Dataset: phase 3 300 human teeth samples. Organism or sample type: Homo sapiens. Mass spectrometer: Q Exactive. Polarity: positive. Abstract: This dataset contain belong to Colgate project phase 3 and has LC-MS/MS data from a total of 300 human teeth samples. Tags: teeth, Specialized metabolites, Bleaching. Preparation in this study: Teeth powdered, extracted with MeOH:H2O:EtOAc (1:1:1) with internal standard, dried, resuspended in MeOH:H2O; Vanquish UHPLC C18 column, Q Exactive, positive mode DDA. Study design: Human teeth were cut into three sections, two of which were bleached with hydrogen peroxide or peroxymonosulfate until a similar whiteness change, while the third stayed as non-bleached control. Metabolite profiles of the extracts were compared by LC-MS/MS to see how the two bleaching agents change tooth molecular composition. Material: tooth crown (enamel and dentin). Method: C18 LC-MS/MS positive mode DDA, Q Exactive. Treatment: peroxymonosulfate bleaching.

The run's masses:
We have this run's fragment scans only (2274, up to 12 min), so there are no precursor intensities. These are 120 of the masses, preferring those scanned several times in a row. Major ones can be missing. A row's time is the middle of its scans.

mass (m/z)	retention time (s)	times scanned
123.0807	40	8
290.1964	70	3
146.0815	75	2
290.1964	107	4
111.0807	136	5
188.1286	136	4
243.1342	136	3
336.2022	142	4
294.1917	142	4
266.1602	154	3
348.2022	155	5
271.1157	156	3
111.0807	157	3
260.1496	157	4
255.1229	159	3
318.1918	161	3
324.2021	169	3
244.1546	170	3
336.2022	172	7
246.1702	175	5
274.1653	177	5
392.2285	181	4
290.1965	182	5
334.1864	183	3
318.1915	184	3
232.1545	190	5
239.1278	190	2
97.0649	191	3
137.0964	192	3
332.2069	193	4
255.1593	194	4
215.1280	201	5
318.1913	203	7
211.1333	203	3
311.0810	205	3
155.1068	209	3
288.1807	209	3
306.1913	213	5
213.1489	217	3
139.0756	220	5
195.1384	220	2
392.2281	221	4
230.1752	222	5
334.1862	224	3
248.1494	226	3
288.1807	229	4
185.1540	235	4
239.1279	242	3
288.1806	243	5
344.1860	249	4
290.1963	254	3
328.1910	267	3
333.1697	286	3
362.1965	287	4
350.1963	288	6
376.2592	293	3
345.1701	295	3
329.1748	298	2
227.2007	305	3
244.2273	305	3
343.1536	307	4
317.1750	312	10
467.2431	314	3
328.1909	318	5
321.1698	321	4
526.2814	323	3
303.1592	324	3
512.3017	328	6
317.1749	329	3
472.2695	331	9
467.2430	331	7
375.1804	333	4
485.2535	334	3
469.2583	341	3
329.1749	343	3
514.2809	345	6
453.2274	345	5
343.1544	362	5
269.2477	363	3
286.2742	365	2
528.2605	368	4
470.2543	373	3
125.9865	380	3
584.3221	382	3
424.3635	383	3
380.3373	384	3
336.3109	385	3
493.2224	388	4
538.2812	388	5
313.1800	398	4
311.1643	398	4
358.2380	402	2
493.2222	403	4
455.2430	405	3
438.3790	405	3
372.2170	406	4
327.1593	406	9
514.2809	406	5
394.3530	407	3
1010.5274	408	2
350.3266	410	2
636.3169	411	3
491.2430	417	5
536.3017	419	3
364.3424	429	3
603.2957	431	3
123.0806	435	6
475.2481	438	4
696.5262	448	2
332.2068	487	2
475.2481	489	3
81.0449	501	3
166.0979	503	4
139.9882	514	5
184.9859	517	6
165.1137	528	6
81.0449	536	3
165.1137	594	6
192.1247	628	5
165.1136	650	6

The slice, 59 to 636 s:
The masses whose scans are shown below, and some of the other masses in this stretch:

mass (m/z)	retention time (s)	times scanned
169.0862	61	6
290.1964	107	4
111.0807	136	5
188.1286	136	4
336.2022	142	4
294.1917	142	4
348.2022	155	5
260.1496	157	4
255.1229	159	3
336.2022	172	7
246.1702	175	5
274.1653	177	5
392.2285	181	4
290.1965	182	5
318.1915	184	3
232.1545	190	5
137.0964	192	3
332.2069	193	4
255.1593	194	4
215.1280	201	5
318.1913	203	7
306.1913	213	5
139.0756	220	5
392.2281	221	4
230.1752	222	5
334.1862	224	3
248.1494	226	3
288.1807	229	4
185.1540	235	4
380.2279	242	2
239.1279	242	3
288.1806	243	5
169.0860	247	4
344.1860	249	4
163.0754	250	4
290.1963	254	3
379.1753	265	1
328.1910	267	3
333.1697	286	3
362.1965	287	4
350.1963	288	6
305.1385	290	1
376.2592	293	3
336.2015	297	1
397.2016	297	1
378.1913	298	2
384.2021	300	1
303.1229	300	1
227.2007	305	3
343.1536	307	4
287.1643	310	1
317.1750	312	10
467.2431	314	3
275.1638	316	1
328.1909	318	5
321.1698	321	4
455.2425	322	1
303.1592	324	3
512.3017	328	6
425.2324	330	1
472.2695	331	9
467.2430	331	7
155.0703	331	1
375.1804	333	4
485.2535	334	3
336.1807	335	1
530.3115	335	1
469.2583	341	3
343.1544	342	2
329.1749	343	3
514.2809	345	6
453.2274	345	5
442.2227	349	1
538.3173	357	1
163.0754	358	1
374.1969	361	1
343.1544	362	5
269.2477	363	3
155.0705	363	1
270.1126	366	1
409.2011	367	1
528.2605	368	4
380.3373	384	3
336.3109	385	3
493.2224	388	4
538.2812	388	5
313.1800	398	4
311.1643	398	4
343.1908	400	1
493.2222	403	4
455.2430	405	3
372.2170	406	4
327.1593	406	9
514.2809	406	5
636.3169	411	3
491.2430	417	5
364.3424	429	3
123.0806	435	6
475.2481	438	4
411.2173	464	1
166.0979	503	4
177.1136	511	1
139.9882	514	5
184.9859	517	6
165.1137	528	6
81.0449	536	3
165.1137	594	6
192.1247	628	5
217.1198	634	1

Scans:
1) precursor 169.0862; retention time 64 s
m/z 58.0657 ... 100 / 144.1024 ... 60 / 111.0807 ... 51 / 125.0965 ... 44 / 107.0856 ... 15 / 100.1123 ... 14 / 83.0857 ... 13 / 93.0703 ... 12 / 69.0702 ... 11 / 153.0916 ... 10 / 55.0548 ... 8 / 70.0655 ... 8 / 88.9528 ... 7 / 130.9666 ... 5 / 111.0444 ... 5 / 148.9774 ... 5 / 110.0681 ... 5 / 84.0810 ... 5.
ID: Best ion formula, uncertain: C9H13O3+. A better scan would help confirm this. Some main peaks are unassigned, so the spectrum may be mixed.

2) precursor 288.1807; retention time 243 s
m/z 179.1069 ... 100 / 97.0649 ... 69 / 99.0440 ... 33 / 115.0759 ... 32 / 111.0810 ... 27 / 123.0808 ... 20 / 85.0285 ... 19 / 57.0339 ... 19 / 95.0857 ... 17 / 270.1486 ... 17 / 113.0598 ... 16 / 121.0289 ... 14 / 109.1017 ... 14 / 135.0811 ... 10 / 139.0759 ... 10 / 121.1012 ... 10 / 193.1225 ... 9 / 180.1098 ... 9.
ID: Likely formula C14H22O5 ([M+NH4]+, ion C14H26NO5+).
Assigned peaks: 193.1225: C12H17O2+; 179.1069: C11H15O2+; 139.0759: C8H11O2+; 135.0811: C9H11O+; 121.1012: C9H13+; 121.0289: C7H5O2+; 115.0759: C6H11O2+; 113.0598: C6H9O2+; 111.0810: C7H11O+; 109.1017: C8H13+; 99.0440: C5H7O2+; 97.0649: C6H9O+; 95.0857: C7H11+; 85.0285: C4H5O2+; 57.0339: C3H5O+

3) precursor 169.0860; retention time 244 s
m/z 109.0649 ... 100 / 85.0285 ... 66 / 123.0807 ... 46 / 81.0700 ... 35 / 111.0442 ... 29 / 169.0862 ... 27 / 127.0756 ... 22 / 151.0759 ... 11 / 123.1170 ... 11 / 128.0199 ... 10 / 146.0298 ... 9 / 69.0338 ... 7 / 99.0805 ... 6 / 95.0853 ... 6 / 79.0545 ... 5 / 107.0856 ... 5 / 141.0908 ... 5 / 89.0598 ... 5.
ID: Composition C9H13O3+; not identified further.
Assigned peaks: 169.0862: C9H13O3+ precursor; 151.0759: C9H11O2+ loss of H2O; 141.0908: C8H13O2+ loss of CO; 127.0756: C7H11O2+ loss of C2H2O; 111.0442: C6H7O2+ loss of C3H6O; 109.0649: C7H9O+ loss of C2H4O2; 107.0856: C8H11+ loss of CH2O3; 99.0805: C6H11O+ loss of C3H2O2; 95.0853: C7H11+ loss of C2H2O3; 89.0598: C4H9O2+ loss of C5H4O; 85.0285: C4H5O2+ loss of C5H8O; 81.0700: C6H9+ loss of C3H4O3; 79.0545: C6H7+ loss of C3H6O3; 69.0338: C4H5O+

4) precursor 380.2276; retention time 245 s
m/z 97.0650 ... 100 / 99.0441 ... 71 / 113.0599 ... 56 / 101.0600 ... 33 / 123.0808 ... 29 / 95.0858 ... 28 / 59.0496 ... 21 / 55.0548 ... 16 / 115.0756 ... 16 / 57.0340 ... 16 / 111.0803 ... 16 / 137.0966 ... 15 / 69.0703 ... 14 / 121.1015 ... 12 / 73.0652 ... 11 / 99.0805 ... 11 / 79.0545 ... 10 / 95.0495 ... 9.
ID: Likely formula C17H30O8 ([M+NH4]+, ion C17H34NO8+).
Assigned peaks: 137.0966: C9H13O+; 121.1015: C9H13+; 115.0756: C6H11O2+; 113.0599: C6H9O2+; 111.0803: C7H11O+; 101.0600: C5H9O2+; 99.0805: C6H11O+; 99.0441: C5H7O2+; 97.0650: C6H9O+; 95.0858: C7H11+; 95.0495: C6H7O+; 79.0545: C6H7+; 73.0652: C4H9O+; 69.0703: C5H9+; 59.0496: C3H7O+; 57.0340: C3H5O+; 55.0548: C4H7+

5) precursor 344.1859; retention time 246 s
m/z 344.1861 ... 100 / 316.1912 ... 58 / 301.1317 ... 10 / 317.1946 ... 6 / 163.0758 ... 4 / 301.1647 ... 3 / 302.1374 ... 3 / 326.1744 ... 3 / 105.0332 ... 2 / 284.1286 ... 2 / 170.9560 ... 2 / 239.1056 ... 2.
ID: Composition C20H26NO4+; not identified further.
Assigned peaks: 344.1861: C20H26NO4+ precursor; 316.1912: C19H26NO3+ loss of CO; 301.1317: C17H19NO4+•; 163.0758: C10H11O2+

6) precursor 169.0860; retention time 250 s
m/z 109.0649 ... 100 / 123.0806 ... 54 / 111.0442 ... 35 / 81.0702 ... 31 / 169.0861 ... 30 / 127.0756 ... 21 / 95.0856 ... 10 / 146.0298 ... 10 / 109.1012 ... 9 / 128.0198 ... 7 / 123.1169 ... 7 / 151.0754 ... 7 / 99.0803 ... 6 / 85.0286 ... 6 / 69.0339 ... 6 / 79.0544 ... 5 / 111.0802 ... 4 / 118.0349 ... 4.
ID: Composition C9H13O3+; not identified further.
Assigned peaks: 169.0861: C9H13O3+ precursor; 151.0754: C9H11O2+ loss of H2O; 127.0756: C7H11O2+ loss of C2H2O; 111.0802: C7H11O+ loss of C2H2O2; 111.0442: C6H7O2+ loss of C3H6O; 109.0649: C7H9O+ loss of C2H4O2; 99.0803: C6H11O+ loss of C3H2O2; 95.0856: C7H11+ loss of C2H2O3; 85.0286: C4H5O2+ loss of C5H8O; 81.0702: C6H9+ loss of C3H4O3; 79.0544: C6H7+ loss of C3H6O3; 69.0339: C4H5O+

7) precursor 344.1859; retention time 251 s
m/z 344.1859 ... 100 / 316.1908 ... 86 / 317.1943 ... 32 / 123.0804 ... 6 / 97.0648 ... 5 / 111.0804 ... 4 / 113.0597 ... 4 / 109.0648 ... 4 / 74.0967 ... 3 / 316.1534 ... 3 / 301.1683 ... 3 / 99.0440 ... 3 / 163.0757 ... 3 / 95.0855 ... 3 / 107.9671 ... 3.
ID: Composition C20H26NO4+; not identified further.
Assigned peaks: 344.1859: C20H26NO4+ precursor; 316.1908: C19H26NO3+ loss of CO; 113.0597: C6H9O2+; 111.0804: C7H11O+; 109.0648: C7H9O+; 97.0648: C6H9O+

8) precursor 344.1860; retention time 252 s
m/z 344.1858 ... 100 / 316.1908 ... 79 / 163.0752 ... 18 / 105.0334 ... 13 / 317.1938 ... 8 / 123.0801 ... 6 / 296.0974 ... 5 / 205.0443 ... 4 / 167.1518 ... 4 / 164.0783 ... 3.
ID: Composition C20H26NO4+; not identified further.
Assigned peaks: 344.1858: C20H26NO4+ precursor; 316.1908: C19H26NO3+ loss of CO; 163.0752: C10H11O2+; 105.0334: C7H5O+

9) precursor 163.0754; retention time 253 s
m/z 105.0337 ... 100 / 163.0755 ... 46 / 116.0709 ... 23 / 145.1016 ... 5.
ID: Composition C10H11O2+; not identified further.
Chance of each structure for C10H10O2 [M+H]+: Benzoylacetone, CC(=O)CC(=O)c1ccccc1, p=0.18; Allyl benzoate, C=CCOC(=O)c1ccccc1, p=0.08; other, p=0.74
Assigned peaks: 163.0755: C10H11O2+ precursor; 105.0337: C7H5O+ loss of C3H6O

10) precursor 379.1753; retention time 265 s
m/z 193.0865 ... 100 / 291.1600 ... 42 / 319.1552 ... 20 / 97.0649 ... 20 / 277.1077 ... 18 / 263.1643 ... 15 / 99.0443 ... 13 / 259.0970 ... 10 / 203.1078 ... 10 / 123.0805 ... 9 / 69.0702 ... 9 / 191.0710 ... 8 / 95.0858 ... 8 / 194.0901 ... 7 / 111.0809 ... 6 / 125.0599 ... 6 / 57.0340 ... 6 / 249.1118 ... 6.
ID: Likely formula C20H26O7 ([M+H]+, ion C20H27O7+).
Assigned peaks: 319.1552: C18H23O5+ loss of C2H4O2; 291.1600: C17H23O4+ loss of C3H4O3; 277.1077: C15H17O5+; 263.1643: C16H23O3+; 259.0970: C15H15O4+; 249.1118: C14H17O4+; 203.1078: C13H15O2+; 193.0865: C11H13O3+; 191.0710: C11H11O3+; 125.0599: C7H9O2+; 111.0809: C7H11O+; 99.0443: C5H7O2+; 97.0649: C6H9O+; 95.0858: C7H11+; 69.0702: C5H9+; 57.0340: C3H5O+

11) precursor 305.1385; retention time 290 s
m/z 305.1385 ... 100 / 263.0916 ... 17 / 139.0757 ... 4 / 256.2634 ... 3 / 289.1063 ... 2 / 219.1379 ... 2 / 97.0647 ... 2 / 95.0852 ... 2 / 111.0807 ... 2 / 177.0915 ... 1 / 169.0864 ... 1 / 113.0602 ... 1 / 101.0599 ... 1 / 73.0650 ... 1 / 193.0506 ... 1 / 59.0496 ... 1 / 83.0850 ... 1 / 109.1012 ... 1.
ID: Best ion formula, uncertain: C17H21O5+.
Assigned peaks: 305.1385: C17H21O5+ precursor; 263.0916: C14H15O5+ loss of C3H6; 219.1379: C14H19O2+ loss of C3H2O3; 193.0506: C10H9O4+; 177.0915: C11H13O2+; 169.0864: C9H13O3+; 139.0757: C8H11O2+; 113.0602: C6H9O2+; 111.0807: C7H11O+; 109.1012: C8H13+; 101.0599: C5H9O2+; 97.0647: C6H9O+; 95.0852: C7H11+; 83.0850: C6H11+; 73.0650: C4H9O+; 59.0496: C3H7O+

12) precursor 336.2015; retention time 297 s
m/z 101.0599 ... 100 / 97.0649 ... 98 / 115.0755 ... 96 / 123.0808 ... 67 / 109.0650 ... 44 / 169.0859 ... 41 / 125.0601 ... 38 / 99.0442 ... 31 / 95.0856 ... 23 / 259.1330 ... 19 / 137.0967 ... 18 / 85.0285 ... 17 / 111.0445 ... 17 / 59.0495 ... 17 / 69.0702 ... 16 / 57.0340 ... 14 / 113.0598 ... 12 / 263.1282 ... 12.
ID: Likely formula C15H26O7 ([M+NH4]+, ion C15H30NO7+).
Assigned peaks: 169.0859: C9H13O3+; 137.0967: C9H13O+; 125.0601: C7H9O2+; 115.0755: C6H11O2+; 113.0598: C6H9O2+; 111.0445: C6H7O2+; 109.0650: C7H9O+; 101.0599: C5H9O2+; 99.0442: C5H7O2+; 97.0649: C6H9O+; 95.0856: C7H11+; 85.0285: C4H5O2+; 69.0702: C5H9+; 59.0495: C3H7O+; 57.0340: C3H5O+

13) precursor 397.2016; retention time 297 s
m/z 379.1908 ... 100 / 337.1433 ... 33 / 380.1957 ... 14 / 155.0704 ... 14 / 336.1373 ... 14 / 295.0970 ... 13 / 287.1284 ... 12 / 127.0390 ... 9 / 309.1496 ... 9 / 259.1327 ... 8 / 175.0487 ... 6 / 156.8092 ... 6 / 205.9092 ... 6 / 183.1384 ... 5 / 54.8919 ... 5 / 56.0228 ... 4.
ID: Best ion formula, uncertain: C24H29O5+.
Assigned peaks: 379.1908: C24H27O4+ loss of H2O; 337.1433: C21H21O4+ loss of C3H8O; 336.1373: C21H20O4+•; 309.1496: C20H21O3+ loss of C4H8O2; 295.0970: C18H15O4+; 287.1284: C17H19O4+; 259.1327: C16H19O3+; 183.1384: C11H19O2+; 155.0704: C8H11O3+; 127.0390: C6H7O3+

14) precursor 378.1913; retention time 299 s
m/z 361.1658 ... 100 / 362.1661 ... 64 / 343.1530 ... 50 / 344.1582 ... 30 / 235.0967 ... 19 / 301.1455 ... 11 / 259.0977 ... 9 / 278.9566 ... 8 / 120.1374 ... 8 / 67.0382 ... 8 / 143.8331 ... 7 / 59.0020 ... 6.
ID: Composition C20H28NO6+; not identified further. A better scan would help confirm this.

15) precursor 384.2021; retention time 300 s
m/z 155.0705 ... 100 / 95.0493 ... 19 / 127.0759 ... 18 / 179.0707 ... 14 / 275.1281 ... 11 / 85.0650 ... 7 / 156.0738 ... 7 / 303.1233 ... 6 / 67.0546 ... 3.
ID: Likely formula C19H26O7 ([M+NH4]+, ion C19H30NO7+).
Assigned peaks: 303.1233: C17H19O5+; 275.1281: C16H19O4+; 179.0707: C10H11O3+; 155.0705: C8H11O3+; 127.0759: C7H11O2+; 95.0493: C6H7O+; 85.0650: C5H9O+

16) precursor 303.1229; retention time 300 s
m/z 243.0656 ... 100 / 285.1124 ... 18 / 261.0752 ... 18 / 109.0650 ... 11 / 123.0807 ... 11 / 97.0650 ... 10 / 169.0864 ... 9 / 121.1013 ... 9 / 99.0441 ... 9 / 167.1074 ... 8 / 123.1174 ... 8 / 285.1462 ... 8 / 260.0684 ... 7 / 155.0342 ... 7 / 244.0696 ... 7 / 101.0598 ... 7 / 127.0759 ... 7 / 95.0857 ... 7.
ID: Likely formula C17H18O5 ([M+H]+, ion C17H19O5+).
Assigned peaks: 285.1124: C17H17O4+ loss of H2O; 243.0656: C14H11O4+ loss of C3H8O; 169.0864: C9H13O3+; 167.1074: C10H15O2+; 155.0342: C7H7O4+; 127.0759: C7H11O2+; 123.1174: C9H15+; 121.1013: C9H13+; 109.0650: C7H9O+; 101.0598: C5H9O2+; 99.0441: C5H7O2+; 97.0650: C6H9O+; 95.0857: C7H11+

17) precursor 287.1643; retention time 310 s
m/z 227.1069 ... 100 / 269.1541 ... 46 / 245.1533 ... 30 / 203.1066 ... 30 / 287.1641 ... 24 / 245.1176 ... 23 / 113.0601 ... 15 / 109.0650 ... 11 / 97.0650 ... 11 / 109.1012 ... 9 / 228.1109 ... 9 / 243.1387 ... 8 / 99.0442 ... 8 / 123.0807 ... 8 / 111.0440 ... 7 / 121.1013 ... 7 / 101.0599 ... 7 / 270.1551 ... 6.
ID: Composition C18H23O3+; not identified further.
Assigned peaks: 287.1641: C18H23O3+ precursor; 269.1541: C18H21O2+ loss of H2O; 245.1533: C16H21O2+ loss of C2H2O; 245.1176: C15H17O3+ loss of C3H6; 243.1387: C16H19O2+ loss of C2H4O; 227.1069: C15H15O2+ loss of C3H8O; 203.1066: C13H15O2+ loss of C5H8O; 121.1013: C9H13+; 113.0601: C6H9O2+; 111.0440: C6H7O2+; 109.1012: C8H13+; 109.0650: C7H9O+; 101.0599: C5H9O2+; 99.0442: C5H7O2+; 97.0650: C6H9O+

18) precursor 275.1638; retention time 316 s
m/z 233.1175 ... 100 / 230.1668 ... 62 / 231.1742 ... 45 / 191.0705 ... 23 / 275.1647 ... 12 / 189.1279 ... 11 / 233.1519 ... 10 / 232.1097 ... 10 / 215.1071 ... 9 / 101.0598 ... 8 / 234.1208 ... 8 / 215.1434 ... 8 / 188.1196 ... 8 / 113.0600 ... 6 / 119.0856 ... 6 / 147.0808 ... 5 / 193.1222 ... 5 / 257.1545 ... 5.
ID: Composition C17H23O3+; not identified further.
Assigned peaks: 275.1647: C17H23O3+ precursor; 257.1545: C17H21O2+ loss of H2O; 233.1175: C14H17O3+ loss of C3H6; 231.1742: C16H23O+ loss of CO2; 230.1668: C16H22O+•; 215.1434: C15H19O+ loss of C2H4O2; 215.1071: C14H15O2+ loss of C3H8O; 193.1222: C12H17O2+ loss of C5H6O; 191.0705: C11H11O3+ loss of C6H12; 189.1279: C13H17O+ loss of C4H6O2; 147.0808: C10H11O+; 119.0856: C9H11+; 113.0600: C6H9O2+; 101.0598: C5H9O2+

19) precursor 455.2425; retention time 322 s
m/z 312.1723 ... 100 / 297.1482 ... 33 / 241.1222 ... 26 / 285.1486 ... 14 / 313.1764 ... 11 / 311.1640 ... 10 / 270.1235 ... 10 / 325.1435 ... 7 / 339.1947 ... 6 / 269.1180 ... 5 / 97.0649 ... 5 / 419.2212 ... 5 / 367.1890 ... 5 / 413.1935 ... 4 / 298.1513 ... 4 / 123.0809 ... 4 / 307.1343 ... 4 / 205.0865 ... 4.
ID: Best ion formula, uncertain: C27H35O6+.
Assigned peaks: 419.2212: C27H31O4+ loss of 2 H2O; 325.1435: C20H21O4+; 312.1723: C20H24O3+•; 311.1640: C20H23O3+; 297.1482: C19H21O3+; 285.1486: C18H21O3+; 269.1180: C17H17O3+; 241.1222: C16H17O2+; 97.0649: C6H9O+

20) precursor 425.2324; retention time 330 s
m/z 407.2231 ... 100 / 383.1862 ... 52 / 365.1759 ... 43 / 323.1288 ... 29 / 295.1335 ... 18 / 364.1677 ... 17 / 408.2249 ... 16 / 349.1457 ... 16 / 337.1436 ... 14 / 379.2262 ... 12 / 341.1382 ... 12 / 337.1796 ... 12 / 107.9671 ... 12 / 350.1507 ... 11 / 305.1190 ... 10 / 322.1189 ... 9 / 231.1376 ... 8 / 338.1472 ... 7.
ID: Composition C26H33O5+; not identified further.
Assigned peaks: 407.2231: C26H31O4+ loss of H2O; 383.1862: C23H27O5+ loss of C3H6; 379.2262: C25H31O3+ loss of CH2O2; 365.1759: C23H25O4+ loss of C3H8O; 364.1677: C23H24O4+•; 350.1507: C22H22O4+•; 341.1382: C20H21O5+ loss of C6H12; 337.1796: C22H25O3+ loss of C4H8O2; 337.1436: C21H21O4+ loss of C5H12O; 323.1288: C20H19O4+; 295.1335: C19H19O3+; 231.1376: C15H19O2+

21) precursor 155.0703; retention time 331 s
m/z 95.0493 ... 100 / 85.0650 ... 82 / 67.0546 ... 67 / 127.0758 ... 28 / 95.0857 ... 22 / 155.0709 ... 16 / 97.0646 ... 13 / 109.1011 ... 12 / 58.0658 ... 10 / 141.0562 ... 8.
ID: Composition C8H11O3+; not identified further.
Assigned peaks: 155.0709: C8H11O3+ precursor; 127.0758: C7H11O2+ loss of CO; 97.0646: C6H9O+ loss of C2H2O2; 95.0493: C6H7O+ loss of C2H4O2; 85.0650: C5H9O+ loss of C3H2O2; 67.0546: C5H7+ loss of C3H4O3

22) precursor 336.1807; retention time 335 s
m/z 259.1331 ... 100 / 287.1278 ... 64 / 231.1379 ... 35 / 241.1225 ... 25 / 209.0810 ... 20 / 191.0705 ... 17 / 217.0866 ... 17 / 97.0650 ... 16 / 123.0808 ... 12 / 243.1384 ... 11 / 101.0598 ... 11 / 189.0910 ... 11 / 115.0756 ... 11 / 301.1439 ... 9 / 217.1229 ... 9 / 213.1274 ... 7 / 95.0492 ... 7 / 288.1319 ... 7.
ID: Likely formula C18H22O5 ([M+NH4]+, ion C18H26NO5+).
Assigned peaks: 301.1439: C18H21O4+ loss of H2O + NH3; 287.1278: C17H19O4+; 259.1331: C16H19O3+ loss of C2H7NO2; 243.1384: C16H19O2+ loss of C2H7NO3; 241.1225: C16H17O2+; 231.1379: C15H19O2+; 217.1229: C14H17O2+; 217.0866: C13H13O3+; 213.1274: C15H17O+; 209.0810: C11H13O4+; 191.0705: C11H11O3+; 189.0910: C12H13O2+; 115.0756: C6H11O2+; 101.0598: C5H9O2+; 97.0650: C6H9O+; 95.0492: C6H7O+

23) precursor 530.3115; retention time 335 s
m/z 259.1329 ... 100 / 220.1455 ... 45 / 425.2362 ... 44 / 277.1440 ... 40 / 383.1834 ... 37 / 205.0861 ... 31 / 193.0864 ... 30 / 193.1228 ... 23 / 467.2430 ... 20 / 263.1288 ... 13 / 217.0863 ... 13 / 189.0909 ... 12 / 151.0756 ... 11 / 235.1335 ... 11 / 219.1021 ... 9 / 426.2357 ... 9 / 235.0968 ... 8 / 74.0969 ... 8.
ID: Composition C30H44NO7+; not identified further.
Assigned peaks: 467.2430: C28H35O6+; 425.2362: C29H31NO2+•; 277.1440: C16H21O4+; 263.1288: C15H19O4+; 259.1329: C16H19O3+; 235.1335: C14H19O3+; 235.0968: C13H15O4+; 220.1455: C14H20O2+•; 219.1021: C13H15O3+; 217.0863: C13H13O3+; 205.0861: C12H13O3+; 193.1228: C12H17O2+; 193.0864: C11H13O3+; 189.0909: C12H13O2+; 151.0756: C9H11O2+

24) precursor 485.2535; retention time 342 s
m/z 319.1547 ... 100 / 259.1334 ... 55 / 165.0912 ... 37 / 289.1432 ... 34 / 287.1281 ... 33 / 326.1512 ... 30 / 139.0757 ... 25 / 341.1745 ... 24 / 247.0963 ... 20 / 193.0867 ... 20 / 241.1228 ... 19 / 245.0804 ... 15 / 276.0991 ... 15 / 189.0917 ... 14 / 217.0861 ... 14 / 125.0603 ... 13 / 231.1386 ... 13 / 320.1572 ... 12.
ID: Best ion formula, uncertain: C28H37O7+.
Assigned peaks: 341.1745: C21H25O4+; 326.1512: C20H22O4+•; 319.1547: C18H23O5+; 289.1432: C17H21O4+; 287.1281: C17H19O4+; 276.0991: C15H16O5+•; 259.1334: C16H19O3+; 247.0963: C14H15O4+; 245.0804: C14H13O4+; 241.1228: C16H17O2+; 231.1386: C15H19O2+; 217.0861: C13H13O3+; 193.0867: C11H13O3+; 189.0917: C12H13O2+; 165.0912: C10H13O2+; 139.0757: C8H11O2+; 125.0603: C7H9O2+

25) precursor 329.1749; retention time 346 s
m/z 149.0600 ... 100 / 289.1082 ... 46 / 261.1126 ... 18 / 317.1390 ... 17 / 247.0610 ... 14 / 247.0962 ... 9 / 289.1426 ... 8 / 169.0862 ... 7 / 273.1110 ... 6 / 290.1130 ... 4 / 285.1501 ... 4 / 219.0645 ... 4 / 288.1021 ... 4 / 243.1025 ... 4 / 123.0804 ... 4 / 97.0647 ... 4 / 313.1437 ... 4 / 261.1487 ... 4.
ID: Composition C20H25O4+; not identified further.
Assigned peaks: 285.1501: C18H21O3+ loss of C2H4O; 261.1126: C15H17O4+ loss of C5H8; 247.0962: C14H15O4+ loss of C6H10; 169.0862: C9H13O3+; 149.0600: C9H9O2+

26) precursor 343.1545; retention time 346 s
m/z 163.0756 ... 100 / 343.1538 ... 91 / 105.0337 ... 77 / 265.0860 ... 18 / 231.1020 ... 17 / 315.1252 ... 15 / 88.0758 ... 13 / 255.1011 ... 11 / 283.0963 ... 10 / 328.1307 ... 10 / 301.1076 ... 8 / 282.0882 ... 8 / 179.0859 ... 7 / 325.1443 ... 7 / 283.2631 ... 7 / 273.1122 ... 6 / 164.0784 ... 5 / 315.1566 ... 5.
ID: Composition C20H23O5+; not identified further. Class: Benzene and substituted derivatives.
Assigned peaks: 343.1538: C20H23O5+ precursor; 325.1443: C20H21O4+ loss of H2O; 301.1076: C17H17O5+ loss of C3H6; 283.0963: C17H15O4+ loss of C3H8O; 273.1122: C16H17O4+ loss of C4H6O; 265.0860: C17H13O3+; 231.1020: C14H15O3+; 179.0859: C14H11+; 163.0756: C10H11O2+; 105.0337: C7H5O+

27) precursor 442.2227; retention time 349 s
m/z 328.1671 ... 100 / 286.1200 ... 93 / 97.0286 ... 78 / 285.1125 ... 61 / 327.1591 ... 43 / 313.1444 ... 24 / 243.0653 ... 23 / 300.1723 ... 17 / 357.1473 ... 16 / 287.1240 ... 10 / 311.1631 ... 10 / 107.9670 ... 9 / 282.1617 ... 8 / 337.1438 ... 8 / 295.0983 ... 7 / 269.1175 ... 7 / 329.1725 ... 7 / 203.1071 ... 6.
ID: Likely formula C25H28O6 ([M+NH4]+, ion C25H32NO6+).
Assigned peaks: 337.1438: C21H21O4+; 328.1671: C20H24O4+•; 327.1591: C20H23O4+; 313.1444: C19H21O4+; 300.1723: C19H24O3+•; 286.1200: C17H18O4+•; 285.1125: C17H17O4+; 269.1175: C17H17O3+; 243.0653: C14H11O4+; 203.1071: C13H15O2+; 97.0286: C5H5O2+

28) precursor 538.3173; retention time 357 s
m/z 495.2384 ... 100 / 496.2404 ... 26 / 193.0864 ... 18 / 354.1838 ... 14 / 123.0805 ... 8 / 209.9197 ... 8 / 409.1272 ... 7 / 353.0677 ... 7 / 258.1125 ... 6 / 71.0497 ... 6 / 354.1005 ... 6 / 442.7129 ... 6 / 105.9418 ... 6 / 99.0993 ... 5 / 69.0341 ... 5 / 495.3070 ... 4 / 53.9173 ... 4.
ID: By mass alone: 71.0497 C4H7O+. No formula scored well. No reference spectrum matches.

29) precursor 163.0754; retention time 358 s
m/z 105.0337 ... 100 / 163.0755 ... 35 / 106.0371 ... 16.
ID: Composition C10H11O2+; not identified further. May be an in-source fragment.
Assigned peaks: 163.0755: C10H11O2+ precursor; 105.0337: C7H5O+ loss of C3H6O

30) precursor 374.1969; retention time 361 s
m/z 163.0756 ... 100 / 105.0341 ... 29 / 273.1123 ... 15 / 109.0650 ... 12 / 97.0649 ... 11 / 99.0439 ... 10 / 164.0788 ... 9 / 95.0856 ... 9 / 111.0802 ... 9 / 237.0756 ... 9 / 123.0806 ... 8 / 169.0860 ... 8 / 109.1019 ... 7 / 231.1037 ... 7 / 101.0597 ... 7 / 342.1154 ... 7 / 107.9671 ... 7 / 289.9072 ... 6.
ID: Composition C21H28NO5+; not identified further.
Assigned peaks: 273.1123: C16H17O4+; 237.0756: C12H13O5+; 169.0860: C9H13O3+; 163.0756: C10H11O2+; 111.0802: C7H11O+; 109.1019: C8H13+; 109.0650: C7H9O+; 105.0341: C7H5O+; 101.0597: C5H9O2+; 99.0439: C5H7O2+; 97.0649: C6H9O+; 95.0856: C7H11+

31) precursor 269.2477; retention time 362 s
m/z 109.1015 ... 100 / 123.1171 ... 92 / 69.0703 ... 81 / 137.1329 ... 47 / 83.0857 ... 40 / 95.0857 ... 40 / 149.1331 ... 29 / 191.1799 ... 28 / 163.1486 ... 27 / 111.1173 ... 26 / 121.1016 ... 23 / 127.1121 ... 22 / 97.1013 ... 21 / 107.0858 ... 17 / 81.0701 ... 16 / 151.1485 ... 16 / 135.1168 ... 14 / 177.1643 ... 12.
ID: Likely formula C17H32O2 ([M+H]+, ion C17H33O2+).
Chance of each structure for C17H32O2 [M+H]+: CC(O)CC1C(C)(O)CCC2C(C)(C)CCCC21C, p=0.16; other, p=0.84
Assigned peaks: 191.1799: C14H23+; 151.1485: C11H19+; 137.1329: C10H17+; 135.1168: C10H15+; 127.1121: C8H15O+; 123.1171: C9H15+; 121.1016: C9H13+; 111.1173: C8H15+; 109.1015: C8H13+; 107.0858: C8H11+; 97.1013: C7H13+; 95.0857: C7H11+; 83.0857: C6H11+; 81.0701: C6H9+; 69.0703: C5H9+

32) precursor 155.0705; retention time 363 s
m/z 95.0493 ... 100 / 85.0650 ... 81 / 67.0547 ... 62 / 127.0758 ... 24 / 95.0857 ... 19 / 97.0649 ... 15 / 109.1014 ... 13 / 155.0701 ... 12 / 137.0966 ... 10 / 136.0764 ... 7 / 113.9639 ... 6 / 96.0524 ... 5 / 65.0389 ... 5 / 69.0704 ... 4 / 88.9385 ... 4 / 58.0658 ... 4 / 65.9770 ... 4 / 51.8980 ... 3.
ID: Composition C8H11O3+; not identified further.
Assigned peaks: 155.0701: C8H11O3+ precursor; 127.0758: C7H11O2+ loss of CO; 97.0649: C6H9O+ loss of C2H2O2; 95.0493: C6H7O+ loss of C2H4O2; 85.0650: C5H9O+ loss of C3H2O2; 69.0704: C5H9+ loss of C3H2O3; 67.0547: C5H7+ loss of C3H4O3; 65.0389: C5H5+ loss of C3H6O3

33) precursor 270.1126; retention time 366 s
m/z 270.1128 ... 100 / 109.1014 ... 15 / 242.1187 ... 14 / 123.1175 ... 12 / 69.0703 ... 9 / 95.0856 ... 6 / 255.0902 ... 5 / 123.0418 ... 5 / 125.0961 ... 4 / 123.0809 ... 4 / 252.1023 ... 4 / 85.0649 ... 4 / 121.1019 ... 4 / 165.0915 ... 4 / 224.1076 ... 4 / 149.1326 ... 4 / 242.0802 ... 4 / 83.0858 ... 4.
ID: Likely formula C16H15NO3 ([M+H]+, ion C16H16NO3+).
Assigned peaks: 270.1128: C16H16NO3+ precursor; 255.0902: C15H13NO3+•; 252.1023: C16H14NO2+ loss of H2O; 242.1187: C15H16NO2+ loss of CO; 224.1076: C15H14NO+ loss of CH2O2; 165.0915: C10H13O2+; 95.0856: C7H11+; 85.0649: C5H9O+; 83.0858: C6H11+; 69.0703: C5H9+

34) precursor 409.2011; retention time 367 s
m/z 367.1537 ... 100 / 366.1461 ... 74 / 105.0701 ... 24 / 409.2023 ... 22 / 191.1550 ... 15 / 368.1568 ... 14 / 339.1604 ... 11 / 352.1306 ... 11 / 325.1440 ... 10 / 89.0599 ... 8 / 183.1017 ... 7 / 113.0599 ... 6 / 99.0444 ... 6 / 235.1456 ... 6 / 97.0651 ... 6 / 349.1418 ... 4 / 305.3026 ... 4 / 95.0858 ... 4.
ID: Best ion formula, uncertain: C25H29O5+.
Chance of each structure for C25H28O5 [M+H]+: CCCc1cc2c(=O)c(-c3ccc4c(c3)OCCO4)c(CC)oc2cc1OC(C)C, p=0.18; CCCc1cc2c(=O)c(-c3ccc4c(c3)OCO4)c(CCC)oc2cc1OC(C)C, p=0.06; CCCc1oc2cc(OC(C)C)c(CC)cc2c(=O)c1-c1ccc2c(c1)OCCO2, p=0.06; other, p=0.70
Assigned peaks: 409.2023: C25H29O5+ precursor; 367.1537: C22H23O5+ loss of C3H6; 366.1461: C22H22O5+•; 352.1306: C21H20O5+•; 339.1604: C21H23O4+ loss of C4H6O; 325.1440: C20H21O4+ loss of C5H8O; 183.1017: C10H15O3+; 113.0599: C6H9O2+; 105.0701: C8H9+; 99.0444: C5H7O2+; 97.0651: C6H9O+

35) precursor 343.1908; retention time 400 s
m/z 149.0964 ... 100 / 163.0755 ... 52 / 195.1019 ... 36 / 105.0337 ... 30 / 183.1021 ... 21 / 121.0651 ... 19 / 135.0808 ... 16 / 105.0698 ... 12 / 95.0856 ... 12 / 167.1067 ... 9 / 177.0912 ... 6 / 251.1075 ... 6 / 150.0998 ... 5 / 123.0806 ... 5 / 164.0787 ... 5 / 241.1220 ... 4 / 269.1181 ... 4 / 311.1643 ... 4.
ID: Composition C21H27O4+; not identified further.
Assigned peaks: 241.1220: C16H17O2+; 195.1019: C11H15O3+; 183.1021: C10H15O3+; 177.0912: C11H13O2+; 167.1067: C10H15O2+; 163.0755: C10H11O2+; 149.0964: C10H13O+; 135.0808: C9H11O+; 121.0651: C8H9O+; 105.0698: C8H9+; 105.0337: C7H5O+; 95.0856: C7H11+

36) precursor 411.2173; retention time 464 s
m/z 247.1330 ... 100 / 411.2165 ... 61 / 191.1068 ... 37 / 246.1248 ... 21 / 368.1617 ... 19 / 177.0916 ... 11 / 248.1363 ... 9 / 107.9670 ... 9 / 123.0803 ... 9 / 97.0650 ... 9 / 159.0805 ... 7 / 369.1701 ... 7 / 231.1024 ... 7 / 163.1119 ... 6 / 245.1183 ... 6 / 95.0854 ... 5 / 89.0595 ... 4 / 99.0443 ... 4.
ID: The ion is best explained as C25H31O5+.
Assigned peaks: 411.2165: C25H31O5+ precursor; 369.1701: C22H25O5+ loss of C3H6; 368.1617: C22H24O5+•; 247.1330: C15H19O3+; 246.1248: C15H18O3+•; 245.1183: C15H17O3+; 231.1024: C14H15O3+; 191.1068: C12H15O2+; 177.0916: C11H13O2+; 163.1119: C11H15O+; 159.0805: C11H11O+; 99.0443: C5H7O2+; 97.0650: C6H9O+; 95.0854: C7H11+

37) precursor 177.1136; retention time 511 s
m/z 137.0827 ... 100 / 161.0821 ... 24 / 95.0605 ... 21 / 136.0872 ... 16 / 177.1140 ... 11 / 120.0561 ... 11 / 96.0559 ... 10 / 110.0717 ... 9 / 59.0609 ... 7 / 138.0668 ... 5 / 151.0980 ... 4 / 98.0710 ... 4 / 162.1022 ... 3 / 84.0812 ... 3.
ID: Best ion formula, uncertain: C9H13N4+.
Assigned peaks: 177.1140: C9H13N4+ precursor; 161.0821: C8H9N4+ loss of CH4; 151.0980: C7H11N4+ loss of C2H2; 137.0827: C6H9N4+ loss of C3H4; 136.0872: C7H10N3+ loss of C2H3N; 120.0561: C6H6N3+ loss of C3H7N; 110.0717: C5H8N3+ loss of C4H5N; 98.0710: C4H8N3+ loss of C5H5N; 96.0559: C4H6N3+ loss of C5H7N; 95.0605: C5H7N2+ loss of C4H6N2; 59.0609: C2H7N2+

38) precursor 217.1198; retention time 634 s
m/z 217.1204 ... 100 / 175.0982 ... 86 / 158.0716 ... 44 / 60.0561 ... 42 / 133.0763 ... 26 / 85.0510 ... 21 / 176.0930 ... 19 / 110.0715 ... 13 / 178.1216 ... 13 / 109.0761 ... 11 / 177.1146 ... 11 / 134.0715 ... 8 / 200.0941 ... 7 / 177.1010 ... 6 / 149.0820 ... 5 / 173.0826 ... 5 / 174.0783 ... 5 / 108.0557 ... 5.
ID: Likely formula C10H12N6 ([M+H]+, ion C10H13N6+).
Assigned peaks: 217.1204: C10H13N6+ precursor; 200.0941: C10H10N5+ loss of NH3; 176.0930: C8H10N5+ loss of C2H3N; 175.0982: C9H11N4+ loss of CH2N2; 174.0783: C8H8N5+ loss of C2H5N; 173.0826: C9H9N4+ loss of CH4N2; 158.0716: C9H8N3+ loss of CH5N3; 149.0820: C7H9N4+ loss of C3H4N2; 134.0715: C7H8N3+ loss of C3H5N3; 133.0763: C8H9N2+ loss of C2H4N4; 110.0715: C5H8N3+; 109.0761: C6H9N2+; 108.0557: C5H6N3+

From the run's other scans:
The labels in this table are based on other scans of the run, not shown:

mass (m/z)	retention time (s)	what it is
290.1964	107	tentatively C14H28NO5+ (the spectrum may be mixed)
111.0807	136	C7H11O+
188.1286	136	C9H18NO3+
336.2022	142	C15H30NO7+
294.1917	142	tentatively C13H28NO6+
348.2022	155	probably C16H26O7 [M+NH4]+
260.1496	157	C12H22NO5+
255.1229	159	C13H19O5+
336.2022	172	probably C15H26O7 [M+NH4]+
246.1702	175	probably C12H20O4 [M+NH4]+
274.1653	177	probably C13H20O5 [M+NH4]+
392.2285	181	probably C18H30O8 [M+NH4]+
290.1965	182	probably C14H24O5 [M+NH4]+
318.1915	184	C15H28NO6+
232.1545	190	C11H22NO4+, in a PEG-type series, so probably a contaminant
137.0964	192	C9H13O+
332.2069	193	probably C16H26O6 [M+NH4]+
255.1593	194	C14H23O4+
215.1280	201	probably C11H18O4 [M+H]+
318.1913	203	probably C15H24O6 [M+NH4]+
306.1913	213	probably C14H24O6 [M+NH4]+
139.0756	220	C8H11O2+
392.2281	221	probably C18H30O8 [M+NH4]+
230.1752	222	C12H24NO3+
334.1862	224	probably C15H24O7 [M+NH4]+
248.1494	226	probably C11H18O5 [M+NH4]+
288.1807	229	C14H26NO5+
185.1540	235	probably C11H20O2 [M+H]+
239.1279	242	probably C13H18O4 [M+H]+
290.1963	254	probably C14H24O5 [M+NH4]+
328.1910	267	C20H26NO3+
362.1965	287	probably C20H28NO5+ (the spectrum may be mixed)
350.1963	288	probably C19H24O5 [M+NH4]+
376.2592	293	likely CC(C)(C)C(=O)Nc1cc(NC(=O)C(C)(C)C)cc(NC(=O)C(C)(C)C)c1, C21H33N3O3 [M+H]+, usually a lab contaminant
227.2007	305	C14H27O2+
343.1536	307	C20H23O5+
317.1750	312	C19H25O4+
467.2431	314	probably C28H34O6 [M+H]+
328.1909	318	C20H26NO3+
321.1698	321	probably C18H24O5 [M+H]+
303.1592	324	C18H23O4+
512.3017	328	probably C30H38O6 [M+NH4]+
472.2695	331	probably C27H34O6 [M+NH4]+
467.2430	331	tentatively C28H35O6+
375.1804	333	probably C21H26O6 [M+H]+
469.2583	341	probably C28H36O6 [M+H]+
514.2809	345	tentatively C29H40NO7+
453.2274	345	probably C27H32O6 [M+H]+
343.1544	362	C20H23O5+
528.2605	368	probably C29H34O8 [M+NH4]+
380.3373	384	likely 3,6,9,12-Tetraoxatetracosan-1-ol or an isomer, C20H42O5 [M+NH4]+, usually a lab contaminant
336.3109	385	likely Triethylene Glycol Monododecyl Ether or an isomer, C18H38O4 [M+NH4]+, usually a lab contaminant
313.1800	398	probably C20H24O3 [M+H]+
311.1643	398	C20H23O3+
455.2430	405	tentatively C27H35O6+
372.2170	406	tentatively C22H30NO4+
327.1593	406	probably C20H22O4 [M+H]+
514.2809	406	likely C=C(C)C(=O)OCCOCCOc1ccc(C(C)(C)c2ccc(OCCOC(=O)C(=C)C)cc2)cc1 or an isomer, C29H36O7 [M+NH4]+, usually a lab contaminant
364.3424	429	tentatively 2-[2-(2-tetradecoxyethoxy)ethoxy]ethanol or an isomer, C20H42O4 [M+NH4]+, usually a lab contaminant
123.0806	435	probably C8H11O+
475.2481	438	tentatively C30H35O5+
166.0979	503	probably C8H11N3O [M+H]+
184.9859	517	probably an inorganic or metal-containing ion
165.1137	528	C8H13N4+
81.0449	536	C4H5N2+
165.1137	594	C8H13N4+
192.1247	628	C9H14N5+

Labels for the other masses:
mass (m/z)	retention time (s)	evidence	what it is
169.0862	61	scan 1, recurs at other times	tentatively C9H13O3+ (the spectrum may be mixed) (perhaps background, or a peak's tail)
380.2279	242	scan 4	probably C17H30O8 [M+NH4]+
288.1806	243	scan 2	probably C14H22O5 [M+NH4]+
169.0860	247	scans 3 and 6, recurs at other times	C9H13O3+ (perhaps background, or a peak's tail)
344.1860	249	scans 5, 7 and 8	C20H26NO4+
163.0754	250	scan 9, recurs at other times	C10H11O2+ (perhaps background, or a peak's tail)
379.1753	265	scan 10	probably C20H26O7 [M+H]+
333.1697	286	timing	probably [M+H]+ of the molecule that gives 350.1963 (C19H24O5)
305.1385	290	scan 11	tentatively C17H21O5+
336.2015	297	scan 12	probably C15H26O7 [M+NH4]+
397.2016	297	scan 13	tentatively C24H29O5+
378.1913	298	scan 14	probably C20H28NO6+
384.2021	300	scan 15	probably C19H26O7 [M+NH4]+
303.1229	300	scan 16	probably C17H18O5 [M+H]+
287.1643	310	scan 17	C18H23O3+
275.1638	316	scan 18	C17H23O3+
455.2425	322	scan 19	tentatively C27H35O6+
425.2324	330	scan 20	C26H33O5+
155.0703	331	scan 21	C8H11O3+
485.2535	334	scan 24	tentatively C28H37O7+
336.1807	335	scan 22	probably C18H22O5 [M+NH4]+
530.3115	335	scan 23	C30H44NO7+
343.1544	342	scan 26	C20H23O5+
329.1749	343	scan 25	C20H25O4+
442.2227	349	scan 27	probably C25H28O6 [M+NH4]+
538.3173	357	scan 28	unknown
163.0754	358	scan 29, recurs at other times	C10H11O2+ (perhaps background, or a peak's tail)
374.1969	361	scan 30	C21H28NO5+
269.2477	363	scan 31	probably C17H32O2 [M+H]+
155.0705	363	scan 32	C8H11O3+
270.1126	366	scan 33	probably C16H15NO3 [M+H]+
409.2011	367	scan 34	tentatively C25H29O5+
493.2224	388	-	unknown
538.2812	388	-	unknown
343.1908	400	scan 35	C21H27O4+
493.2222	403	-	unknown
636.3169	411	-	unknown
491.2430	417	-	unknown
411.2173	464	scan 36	C25H31O5+
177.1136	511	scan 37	tentatively C9H13N4+
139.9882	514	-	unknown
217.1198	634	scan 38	probably C10H12N6 [M+H]+

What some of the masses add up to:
- At 288 s, 2 masses probably come from one molecule, C19H24O5: 350.1963 [M+NH4]+ and 333.1697 [M+H]+.